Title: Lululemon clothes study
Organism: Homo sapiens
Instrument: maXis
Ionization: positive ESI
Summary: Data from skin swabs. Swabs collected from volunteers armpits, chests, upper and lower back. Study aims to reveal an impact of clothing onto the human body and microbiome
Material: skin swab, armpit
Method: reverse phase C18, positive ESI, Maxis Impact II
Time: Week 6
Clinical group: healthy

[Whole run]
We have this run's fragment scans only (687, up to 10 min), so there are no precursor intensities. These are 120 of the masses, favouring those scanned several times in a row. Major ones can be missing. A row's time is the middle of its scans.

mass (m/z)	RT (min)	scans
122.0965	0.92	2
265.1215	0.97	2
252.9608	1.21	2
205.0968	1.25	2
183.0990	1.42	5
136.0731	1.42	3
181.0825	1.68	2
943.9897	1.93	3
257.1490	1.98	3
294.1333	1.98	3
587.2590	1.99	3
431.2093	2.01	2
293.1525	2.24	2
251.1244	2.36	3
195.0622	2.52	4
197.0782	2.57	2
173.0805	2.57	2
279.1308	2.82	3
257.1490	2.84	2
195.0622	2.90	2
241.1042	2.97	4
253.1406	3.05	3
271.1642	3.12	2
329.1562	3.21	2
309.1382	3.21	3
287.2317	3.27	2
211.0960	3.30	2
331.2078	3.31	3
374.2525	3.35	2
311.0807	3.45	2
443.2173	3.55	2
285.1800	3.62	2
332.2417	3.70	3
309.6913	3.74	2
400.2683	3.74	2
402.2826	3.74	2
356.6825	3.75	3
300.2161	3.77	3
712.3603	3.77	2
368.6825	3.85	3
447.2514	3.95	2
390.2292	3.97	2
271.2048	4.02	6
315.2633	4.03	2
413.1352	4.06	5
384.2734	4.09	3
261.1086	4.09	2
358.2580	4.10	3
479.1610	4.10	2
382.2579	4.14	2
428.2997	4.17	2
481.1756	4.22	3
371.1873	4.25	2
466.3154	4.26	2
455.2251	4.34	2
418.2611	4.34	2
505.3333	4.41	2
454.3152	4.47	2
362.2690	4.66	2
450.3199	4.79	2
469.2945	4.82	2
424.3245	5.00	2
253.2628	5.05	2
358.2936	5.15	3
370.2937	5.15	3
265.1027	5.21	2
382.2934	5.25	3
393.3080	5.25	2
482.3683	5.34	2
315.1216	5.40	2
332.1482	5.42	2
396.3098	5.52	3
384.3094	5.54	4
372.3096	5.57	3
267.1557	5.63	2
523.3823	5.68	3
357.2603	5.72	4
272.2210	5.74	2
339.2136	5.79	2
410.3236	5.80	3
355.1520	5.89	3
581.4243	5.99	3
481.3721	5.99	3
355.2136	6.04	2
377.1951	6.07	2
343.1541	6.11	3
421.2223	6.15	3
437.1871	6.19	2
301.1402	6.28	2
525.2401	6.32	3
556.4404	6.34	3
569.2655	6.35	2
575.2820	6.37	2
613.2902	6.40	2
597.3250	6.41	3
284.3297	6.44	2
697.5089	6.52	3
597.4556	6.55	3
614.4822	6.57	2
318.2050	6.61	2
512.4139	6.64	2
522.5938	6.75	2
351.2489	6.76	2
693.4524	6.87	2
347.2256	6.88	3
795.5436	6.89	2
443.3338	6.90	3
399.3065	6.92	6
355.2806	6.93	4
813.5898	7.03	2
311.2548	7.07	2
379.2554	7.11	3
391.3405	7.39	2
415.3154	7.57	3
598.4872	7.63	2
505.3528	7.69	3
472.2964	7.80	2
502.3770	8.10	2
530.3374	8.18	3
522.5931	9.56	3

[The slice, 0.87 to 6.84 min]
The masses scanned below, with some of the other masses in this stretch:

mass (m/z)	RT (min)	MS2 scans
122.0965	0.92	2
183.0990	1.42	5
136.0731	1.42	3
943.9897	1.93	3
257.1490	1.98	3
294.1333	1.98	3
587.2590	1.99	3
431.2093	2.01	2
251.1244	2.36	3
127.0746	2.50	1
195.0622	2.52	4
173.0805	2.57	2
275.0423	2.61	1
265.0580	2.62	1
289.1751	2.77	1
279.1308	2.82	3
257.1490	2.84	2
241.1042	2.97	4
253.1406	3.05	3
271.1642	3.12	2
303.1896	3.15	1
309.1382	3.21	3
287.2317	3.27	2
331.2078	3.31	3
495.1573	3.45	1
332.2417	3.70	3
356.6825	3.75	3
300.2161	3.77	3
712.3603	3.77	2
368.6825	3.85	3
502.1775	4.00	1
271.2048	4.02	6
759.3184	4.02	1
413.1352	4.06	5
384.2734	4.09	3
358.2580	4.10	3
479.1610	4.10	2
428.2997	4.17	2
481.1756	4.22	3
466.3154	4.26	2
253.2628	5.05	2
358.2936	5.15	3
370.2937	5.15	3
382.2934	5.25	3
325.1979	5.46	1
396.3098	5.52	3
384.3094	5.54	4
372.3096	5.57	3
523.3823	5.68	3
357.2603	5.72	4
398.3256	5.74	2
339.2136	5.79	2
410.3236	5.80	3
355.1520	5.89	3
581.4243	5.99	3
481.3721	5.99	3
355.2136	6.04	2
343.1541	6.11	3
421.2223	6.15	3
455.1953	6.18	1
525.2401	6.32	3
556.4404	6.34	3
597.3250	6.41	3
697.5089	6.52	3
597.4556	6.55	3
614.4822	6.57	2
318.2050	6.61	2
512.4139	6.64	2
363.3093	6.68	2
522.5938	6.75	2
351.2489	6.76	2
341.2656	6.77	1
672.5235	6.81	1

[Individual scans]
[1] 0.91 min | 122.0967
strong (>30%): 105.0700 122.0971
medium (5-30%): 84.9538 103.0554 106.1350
The ion is C8H12N+. (p = 1.00).
Assigned peaks:
122.0971: precursor
105.0700: C8H9+ loss of NH3

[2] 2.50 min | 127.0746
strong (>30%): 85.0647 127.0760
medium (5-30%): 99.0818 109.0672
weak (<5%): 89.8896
Likely formula C7H10O2 ([M+H]+, ion C7H11O2+). (p = 0.92).
Chance of each structure for C7H10O2 [M+H]+:
CC1CC(C)C(=O)C1=O: 0.22
2-methyl-3,6-dihydro-2H-oxepin-7-one, CC1CC=CCC(=O)O1: 0.11
(1-ethenylcyclopropyl) acetate, C=CC1(OC(C)=O)CC1: 0.08
other: 0.59
Assigned peaks:
127.0760: precursor
99.0818: C6H11O+ loss of CO
85.0647: C5H9O+ loss of C2H2O

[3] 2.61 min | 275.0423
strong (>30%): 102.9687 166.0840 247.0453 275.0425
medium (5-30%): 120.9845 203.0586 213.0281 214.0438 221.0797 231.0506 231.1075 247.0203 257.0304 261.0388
Mass differences fit H2O to 257.0304.

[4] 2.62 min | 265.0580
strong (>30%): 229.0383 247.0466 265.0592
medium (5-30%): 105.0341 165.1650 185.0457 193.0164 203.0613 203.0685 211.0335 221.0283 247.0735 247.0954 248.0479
Mass differences fit H2O to 247.0466, 2 H2O to 229.0383. Formula candidates: C8H14N2O6P+ 0.48; C10H9N4O5+ 0.20.

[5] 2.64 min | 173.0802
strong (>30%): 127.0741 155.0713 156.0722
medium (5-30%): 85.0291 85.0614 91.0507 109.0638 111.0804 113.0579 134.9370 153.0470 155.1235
Likely formula C8H12O4 ([M+H]+, ion C8H13O4+). (p = 0.94).
Assigned peaks:
155.0713: C8H11O3+ loss of H2O
127.0741: C7H11O2+ loss of CH2O2
113.0579: C6H9O2+ loss of C2H4O2
111.0804: C7H11O+ loss of CH2O3
109.0638: C7H9O+ loss of CH2O2 + H2O
85.0291: C4H5O2+ loss of C4H8O2

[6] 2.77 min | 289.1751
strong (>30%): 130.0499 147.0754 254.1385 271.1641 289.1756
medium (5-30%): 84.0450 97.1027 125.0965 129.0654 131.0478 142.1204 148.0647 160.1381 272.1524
Likely formula C13H24N2O5 ([M+H]+, ion C13H25N2O5+). (p = 0.95). Likely class: Carboxylic acids and derivatives.
Chance of each structure for C13H24N2O5 [M+H]+:
5-amino-2-(3-hydroxyoctanoylamino)-5-oxopentanoic acid, CCCCCC(O)CC(=O)NC(CCC(N)=O)C(=O)O (in silico): 0.18
CCCCC(C)(O)CC(=O)NC(CCC(N)=O)C(=O)O: 0.06
other: 0.76
Assigned peaks:
289.1756: precursor
272.1524: C13H22NO5+ loss of NH3
271.1641: C13H23N2O4+ loss of H2O
254.1385: C13H20NO4+ loss of H2O + NH3
147.0754: C5H11N2O3+
131.0478: C9H7O+
130.0499: C5H8NO3+
129.0654: C5H9N2O2+
125.0965: C8H13O+
97.1027: C7H13+
84.0450: C4H6NO+

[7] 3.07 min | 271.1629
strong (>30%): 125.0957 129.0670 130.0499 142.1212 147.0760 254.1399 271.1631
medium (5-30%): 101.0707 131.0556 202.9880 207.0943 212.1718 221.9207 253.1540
The ion is C13H23N2O4+. (p = 0.93).
Assigned peaks:
271.1631: precursor
254.1399: C13H20NO4+ loss of NH3
253.1540: C13H21N2O3+ loss of H2O
147.0760: C5H11N2O3+
142.1212: C8H16NO+
130.0499: C5H8NO3+
129.0670: C5H9N2O2+
125.0957: C8H13O+
101.0707: C4H9N2O+

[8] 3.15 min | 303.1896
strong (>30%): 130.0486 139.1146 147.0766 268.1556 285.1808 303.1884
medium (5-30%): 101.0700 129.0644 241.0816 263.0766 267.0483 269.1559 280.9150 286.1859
Likely formula C14H26N2O5 ([M+H]+, ion C14H27N2O5+). (p = 0.91). Likely class: Carboxylic acids and derivatives.
Chance of each structure for C14H26N2O5 [M+H]+:
CCCCCC(C)(O)CC(=O)NC(CCC(N)=O)C(=O)O: 0.08
3-hydroxynonanoyl glutamine, CCCCCCC(O)CC(=O)NC(CCC(N)=O)C(=O)O (in silico): 0.05
other: 0.87
Assigned peaks:
303.1884: precursor
285.1808: C14H25N2O4+ loss of H2O
268.1556: C14H22NO4+ loss of H2O + NH3
147.0766: C5H11N2O3+
130.0486: C5H8NO3+
129.0644: C5H9N2O2+
101.0700: C4H9N2O+

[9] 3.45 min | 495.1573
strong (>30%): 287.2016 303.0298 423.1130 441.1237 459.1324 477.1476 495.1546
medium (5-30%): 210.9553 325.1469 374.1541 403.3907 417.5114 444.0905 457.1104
Mass differences fit H2O to 477.1476, 3 H2O to 441.1237.

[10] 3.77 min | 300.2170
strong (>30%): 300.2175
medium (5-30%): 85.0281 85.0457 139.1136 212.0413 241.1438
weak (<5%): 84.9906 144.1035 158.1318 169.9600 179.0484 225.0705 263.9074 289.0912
[M+H]+ of CAR 9:1, C16H29NO4 (rule-based lipid annotation).
Assigned peaks:
300.2175: precursor
241.1438: C13H21O4+ loss of C3H9N
144.1035: C7H14NO2+
139.1136: C9H15O+
85.0281: C4H5O2+
84.9906: C3HO3+

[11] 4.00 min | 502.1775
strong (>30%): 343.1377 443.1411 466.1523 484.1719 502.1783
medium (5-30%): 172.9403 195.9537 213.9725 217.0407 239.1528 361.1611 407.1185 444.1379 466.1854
Mass differences fit H2O to 484.1719, C2H8NO4P to 361.1611.

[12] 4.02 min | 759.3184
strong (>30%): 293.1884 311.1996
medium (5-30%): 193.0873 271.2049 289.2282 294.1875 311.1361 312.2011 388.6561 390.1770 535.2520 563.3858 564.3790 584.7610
Tentative composition C38H56NaO10S2+. This ion alone may not settle the call. (p = 0.66)

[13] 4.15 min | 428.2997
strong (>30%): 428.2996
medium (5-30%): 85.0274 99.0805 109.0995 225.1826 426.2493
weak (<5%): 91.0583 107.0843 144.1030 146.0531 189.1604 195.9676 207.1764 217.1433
Lipid: CAR 16:2;O2 (C23H41NO6, [M+H]+).
Assigned peaks:
428.2996: precursor
225.1826: C14H25O2+
217.1433: C11H21O4+
207.1764: C14H23O+
144.1030: C7H14NO2+
109.0995: C8H13+
107.0843: C8H11+
99.0805: C6H11O+
85.0274: C4H5O2+

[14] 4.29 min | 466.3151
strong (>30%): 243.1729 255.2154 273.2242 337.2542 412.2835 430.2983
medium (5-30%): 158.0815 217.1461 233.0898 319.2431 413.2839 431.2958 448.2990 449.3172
The ion is C26H44NO6+. (p = 0.99). Likely class: Steroids and steroid derivatives.
Assigned peaks:
430.2983: C26H40NO4+ loss of 2 H2O
412.2835: C26H38NO3+ loss of 3 H2O
337.2542: C24H33O+
319.2431: C24H31+
273.2242: C19H29O+
243.1729: C17H23O+
158.0815: C7H12NO3+

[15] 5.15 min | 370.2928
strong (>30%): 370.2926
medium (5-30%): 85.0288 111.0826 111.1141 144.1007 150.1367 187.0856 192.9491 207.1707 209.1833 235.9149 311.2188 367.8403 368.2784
[M+H]+ of CAR 14:1, C21H39NO4 (rule-based lipid annotation).
Assigned peaks:
370.2926: precursor
311.2188: C18H31O4+ loss of C3H9N
144.1007: C7H14NO2+
85.0288: C4H5O2+

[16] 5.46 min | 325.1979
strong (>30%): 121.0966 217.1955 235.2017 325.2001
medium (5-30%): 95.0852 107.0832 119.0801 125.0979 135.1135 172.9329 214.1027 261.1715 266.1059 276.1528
Small ions: 125.0979 C8H13O+, 119.0801 C4H11N2O2+.

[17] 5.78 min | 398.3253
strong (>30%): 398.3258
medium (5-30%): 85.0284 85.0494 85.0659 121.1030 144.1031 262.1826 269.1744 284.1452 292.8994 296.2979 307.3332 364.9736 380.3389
Fragments are those of a acylcarnitine. Mass fits CAR 16:1, C23H43NO4, as [M+H]+.
Assigned peaks:
398.3258: precursor
307.3332: C22H43+ loss of CHNO4
296.2979: C19H38NO+
269.1744: C15H25O4+
144.1031: C7H14NO2+
121.1030: C9H13+
85.0659: C5H9O+
85.0284: C4H5O2+

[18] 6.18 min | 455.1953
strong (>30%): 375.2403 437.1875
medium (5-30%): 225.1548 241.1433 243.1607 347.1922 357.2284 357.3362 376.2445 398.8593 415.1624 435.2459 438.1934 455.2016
Mass differences fit H2O to 437.1875. Formula candidates: C19H37O8P2+ 0.73; C20H31N4O6S+ 0.09. The first would be C19H36O8P2 as [M+H]+. Assuming C19H37O8P2+: assigned ions: 437.1875 C19H35O7P2+, 415.1624 C16H33O8P2+, 347.1922 C17H33O3P2+, 243.1607 C13H23O4+, 241.1433 C13H21O4+.

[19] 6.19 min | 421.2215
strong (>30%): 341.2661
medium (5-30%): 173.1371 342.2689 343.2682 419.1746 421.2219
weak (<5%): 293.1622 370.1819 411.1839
Likely formula C18H38O7S ([M+Na]+, ion C18H38NaO7S+). (p = 0.93). Likely class: Organic sulfuric acids and derivatives.
Chance of each structure for C18H38O7S [M+Na]+:
2-[2-(2-dodecoxyethoxy)ethoxy]ethyl hydrogen sulfate, CCCCCCCCCCCCOCCOCCOCCOS(=O)(=O)O: 0.51
other: 0.49
Assigned peaks:
421.2219: precursor
341.2661: C18H38NaO4+ loss of SO3
293.1622: C13H25O7+
173.1371: C10H21S+

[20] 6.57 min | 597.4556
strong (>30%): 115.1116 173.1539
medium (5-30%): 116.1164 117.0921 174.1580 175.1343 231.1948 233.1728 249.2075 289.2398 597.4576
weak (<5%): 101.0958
Likely formula C31H64O10 ([M+H]+, ion C31H65O10+). (p = 0.86).
Chance of each structure for C31H64O10 [M+H]+:
CCCCOC(C)COC(C)COC(C)COC(C)COC(C)COC(C)COC(C)COC(C)COC(C)CO: 0.16
CCCCOCC(C)OCC(C)OCC(C)OCC(C)OCC(C)OCC(C)OCC(C)OCC(C)OCC(C)O: 0.15
other: 0.69
Assigned peaks:
597.4576: precursor
289.2398: C16H33O4+
249.2075: C13H29O4+
233.1728: C12H25O4+
231.1948: C13H27O3+
175.1343: C9H19O3+
173.1539: C10H21O2+
117.0921: C6H13O2+
115.1116: C7H15O+
101.0958: C6H13O+

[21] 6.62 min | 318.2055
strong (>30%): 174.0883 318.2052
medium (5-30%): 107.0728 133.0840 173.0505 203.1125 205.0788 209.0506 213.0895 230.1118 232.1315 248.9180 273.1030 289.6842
Tentative composition C19H28NO3+. This scan alone may not settle the call. Some main peaks are unassigned, so the spectrum may be mixed.

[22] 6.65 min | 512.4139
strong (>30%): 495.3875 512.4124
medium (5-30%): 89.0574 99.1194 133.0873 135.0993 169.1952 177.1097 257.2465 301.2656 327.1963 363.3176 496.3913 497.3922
Tentative composition C26H58NO8+. This scan alone may not settle the call. (p = 0.89).
Chance of each structure for C26H54O8 [M+NH4]+:
Dodecylheptaglycol, CCCCCCCCCCCCOCCOCCOCCOCCOCCOCCOCCO: 0.41
CCCCCCOCCOCCOCCOCCOCCOCCOCCOCCCCCC: 0.03
CCCCCCCOCCOCCOCCOCCOCCOCCOCCOCCCCC: 0.03
CCCCCCCCCCCCC(O)COCCOCCOCCOCCOCCOCCO: 0.03
other: 0.50
Assigned peaks:
512.4124: precursor
495.3875: C26H55O8+ loss of NH3
257.2465: C16H33O2+
169.1952: C12H25+
133.0873: C6H13O3+

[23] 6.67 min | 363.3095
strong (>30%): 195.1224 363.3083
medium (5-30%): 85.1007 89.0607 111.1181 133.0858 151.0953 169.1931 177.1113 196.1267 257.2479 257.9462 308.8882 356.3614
[M+H]+ of C20H42O5; a weak lead is 3,6,9,12-Tetraoxatetracosan-1-ol, CCCCCCCCCCCCOCCOCCOCCOCCO or something close to it. (p = 0.58). Likely class: Organooxygen compounds.
Chance of each structure for C20H42O5 [M+H]+:
3,6,9,12-Tetraoxatetracosan-1-ol, CCCCCCCCCCCCOCCOCCOCCOCCO: 0.33
2-[2-[2-[2-(3-methylundecoxy)ethoxy]ethoxy]ethoxy]ethanol, CCCCCCCCC(C)CCOCCOCCOCCOCCO: 0.06
2-[2-[2-[2-(2-methylundecoxy)ethoxy]ethoxy]ethoxy]ethanol, CCCCCCCCCC(C)COCCOCCOCCOCCO: 0.04
2-[2-[2-[2-(8-methylundecoxy)ethoxy]ethoxy]ethoxy]ethanol, CCCC(C)CCCCCCCOCCOCCOCCOCCO: 0.03
other: 0.54
Assigned peaks:
363.3083: precursor
257.2479: C16H33O2+
195.1224: C8H19O5+
151.0953: C6H15O4+
111.1181: C8H15+
85.1007: C6H13+

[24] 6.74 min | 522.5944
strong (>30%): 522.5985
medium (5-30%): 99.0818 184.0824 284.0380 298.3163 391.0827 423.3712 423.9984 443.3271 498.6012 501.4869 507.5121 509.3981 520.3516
Tentative composition C36H76N+. This scan alone may not settle the call. Some main peaks are unassigned, so the spectrum may be mixed.

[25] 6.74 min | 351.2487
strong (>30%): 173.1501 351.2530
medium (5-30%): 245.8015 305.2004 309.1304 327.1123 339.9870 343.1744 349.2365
The ion is C19H36NaO4+. This ion alone may not settle the call.

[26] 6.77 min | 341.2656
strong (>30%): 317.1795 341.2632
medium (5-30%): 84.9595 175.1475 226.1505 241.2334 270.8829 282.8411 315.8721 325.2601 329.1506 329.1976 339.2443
Tentative composition C18H38NaO4+. This ion alone may not settle the call.

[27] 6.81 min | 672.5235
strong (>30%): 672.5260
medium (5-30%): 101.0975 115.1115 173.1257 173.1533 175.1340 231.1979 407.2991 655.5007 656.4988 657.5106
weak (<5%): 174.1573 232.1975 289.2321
The ion is C34H74NO11+. This ion alone may not settle the call. (p = 0.93).
Assigned peaks:
672.5260: precursor
656.4988: C33H70NO11+ loss of CH4
655.5007: C34H71O11+ loss of NH3
175.1340: C9H19O3+
173.1533: C10H21O2+
115.1115: C7H15O+
101.0975: C6H13O+

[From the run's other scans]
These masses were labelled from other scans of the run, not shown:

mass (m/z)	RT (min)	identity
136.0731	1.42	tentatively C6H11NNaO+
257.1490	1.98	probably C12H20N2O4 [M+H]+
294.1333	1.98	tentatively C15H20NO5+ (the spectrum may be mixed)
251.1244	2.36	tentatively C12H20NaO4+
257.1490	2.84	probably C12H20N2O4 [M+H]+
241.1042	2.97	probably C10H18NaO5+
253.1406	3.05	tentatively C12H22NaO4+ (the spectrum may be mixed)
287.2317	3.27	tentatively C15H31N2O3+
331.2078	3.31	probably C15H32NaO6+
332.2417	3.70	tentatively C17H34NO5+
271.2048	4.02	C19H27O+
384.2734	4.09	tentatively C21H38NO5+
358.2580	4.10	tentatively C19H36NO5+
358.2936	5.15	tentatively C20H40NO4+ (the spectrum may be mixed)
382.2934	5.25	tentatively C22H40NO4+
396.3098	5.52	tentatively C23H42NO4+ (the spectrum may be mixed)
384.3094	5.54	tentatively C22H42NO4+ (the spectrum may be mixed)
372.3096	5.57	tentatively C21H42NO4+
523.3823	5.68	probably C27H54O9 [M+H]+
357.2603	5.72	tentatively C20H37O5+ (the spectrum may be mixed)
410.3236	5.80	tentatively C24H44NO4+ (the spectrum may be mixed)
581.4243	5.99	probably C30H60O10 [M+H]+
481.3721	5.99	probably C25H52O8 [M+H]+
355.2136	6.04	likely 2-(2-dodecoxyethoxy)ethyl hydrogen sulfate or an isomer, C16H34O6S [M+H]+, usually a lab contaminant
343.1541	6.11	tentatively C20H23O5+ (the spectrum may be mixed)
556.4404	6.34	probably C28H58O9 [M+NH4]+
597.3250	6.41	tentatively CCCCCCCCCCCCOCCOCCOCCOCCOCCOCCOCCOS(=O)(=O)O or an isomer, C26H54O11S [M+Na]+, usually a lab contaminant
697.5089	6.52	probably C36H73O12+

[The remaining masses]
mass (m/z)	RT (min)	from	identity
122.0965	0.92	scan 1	C8H12N+
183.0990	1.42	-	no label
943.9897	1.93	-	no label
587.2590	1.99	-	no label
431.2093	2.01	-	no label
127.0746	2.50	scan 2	probably C7H10O2 [M+H]+
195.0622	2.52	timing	probably [M+Na]+ of the molecule that gives 173.0805 (C8H12O4)
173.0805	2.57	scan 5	probably C8H12O4 [M+H]+
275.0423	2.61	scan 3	no label
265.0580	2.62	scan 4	no label
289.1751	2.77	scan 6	probably C13H24N2O5 [M+H]+
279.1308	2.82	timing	probably [M+Na]+ of the molecule that gives 257.1490 (C12H20N2O4)
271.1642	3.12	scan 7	C13H23N2O4+
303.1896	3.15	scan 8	probably C14H26N2O5 [M+H]+
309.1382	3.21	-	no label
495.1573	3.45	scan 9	no label
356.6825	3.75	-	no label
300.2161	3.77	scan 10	CAR 9:1, C16H29NO4 [M+H]+
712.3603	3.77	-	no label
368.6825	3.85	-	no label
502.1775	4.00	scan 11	no label
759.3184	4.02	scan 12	tentatively C38H56NaO10S2+
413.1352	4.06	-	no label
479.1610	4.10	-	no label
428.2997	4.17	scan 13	CAR 16:2;O2, C23H41NO6 [M+H]+
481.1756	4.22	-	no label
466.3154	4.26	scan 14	C26H44NO6+
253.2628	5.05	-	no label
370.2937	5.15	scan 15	CAR 14:1, C21H39NO4 [M+H]+
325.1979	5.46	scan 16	no label
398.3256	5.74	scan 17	CAR 16:1, C23H43NO4 [M+H]+
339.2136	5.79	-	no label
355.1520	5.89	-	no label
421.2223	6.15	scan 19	probably C18H38O7S [M+Na]+, in a PEG-type series, so probably a contaminant
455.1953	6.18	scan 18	no label
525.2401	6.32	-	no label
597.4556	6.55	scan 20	probably C31H64O10 [M+H]+
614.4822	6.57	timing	probably [M+NH4]+ of the molecule that gives 597.4556 (C31H64O10)
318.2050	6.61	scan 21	tentatively C19H28NO3+ (the spectrum may be mixed)
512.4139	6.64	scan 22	tentatively C26H58NO8+
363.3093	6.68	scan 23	tentatively 3,6,9,12-Tetraoxatetracosan-1-ol or an isomer, C20H42O5 [M+H]+, usually a lab contaminant
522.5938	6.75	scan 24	tentatively C36H76N+ (the spectrum may be mixed)
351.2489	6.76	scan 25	probably C19H36NaO4+
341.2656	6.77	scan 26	tentatively C18H38NaO4+
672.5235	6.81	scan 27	probably C34H74NO11+

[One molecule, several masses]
- At 2.57 min, 2 masses probably come from one molecule, C8H12O4: 173.0805 [M+H]+ and 195.0622 [M+Na]+.
- At 2.84 min, 2 masses probably come from one molecule, C12H20N2O4: 257.1490 [M+H]+ and 279.1308 [M+Na]+.
- At 6.55 min, 2 masses probably come from one molecule, C31H64O10: 597.4556 [M+H]+ and 614.4822 [M+NH4]+.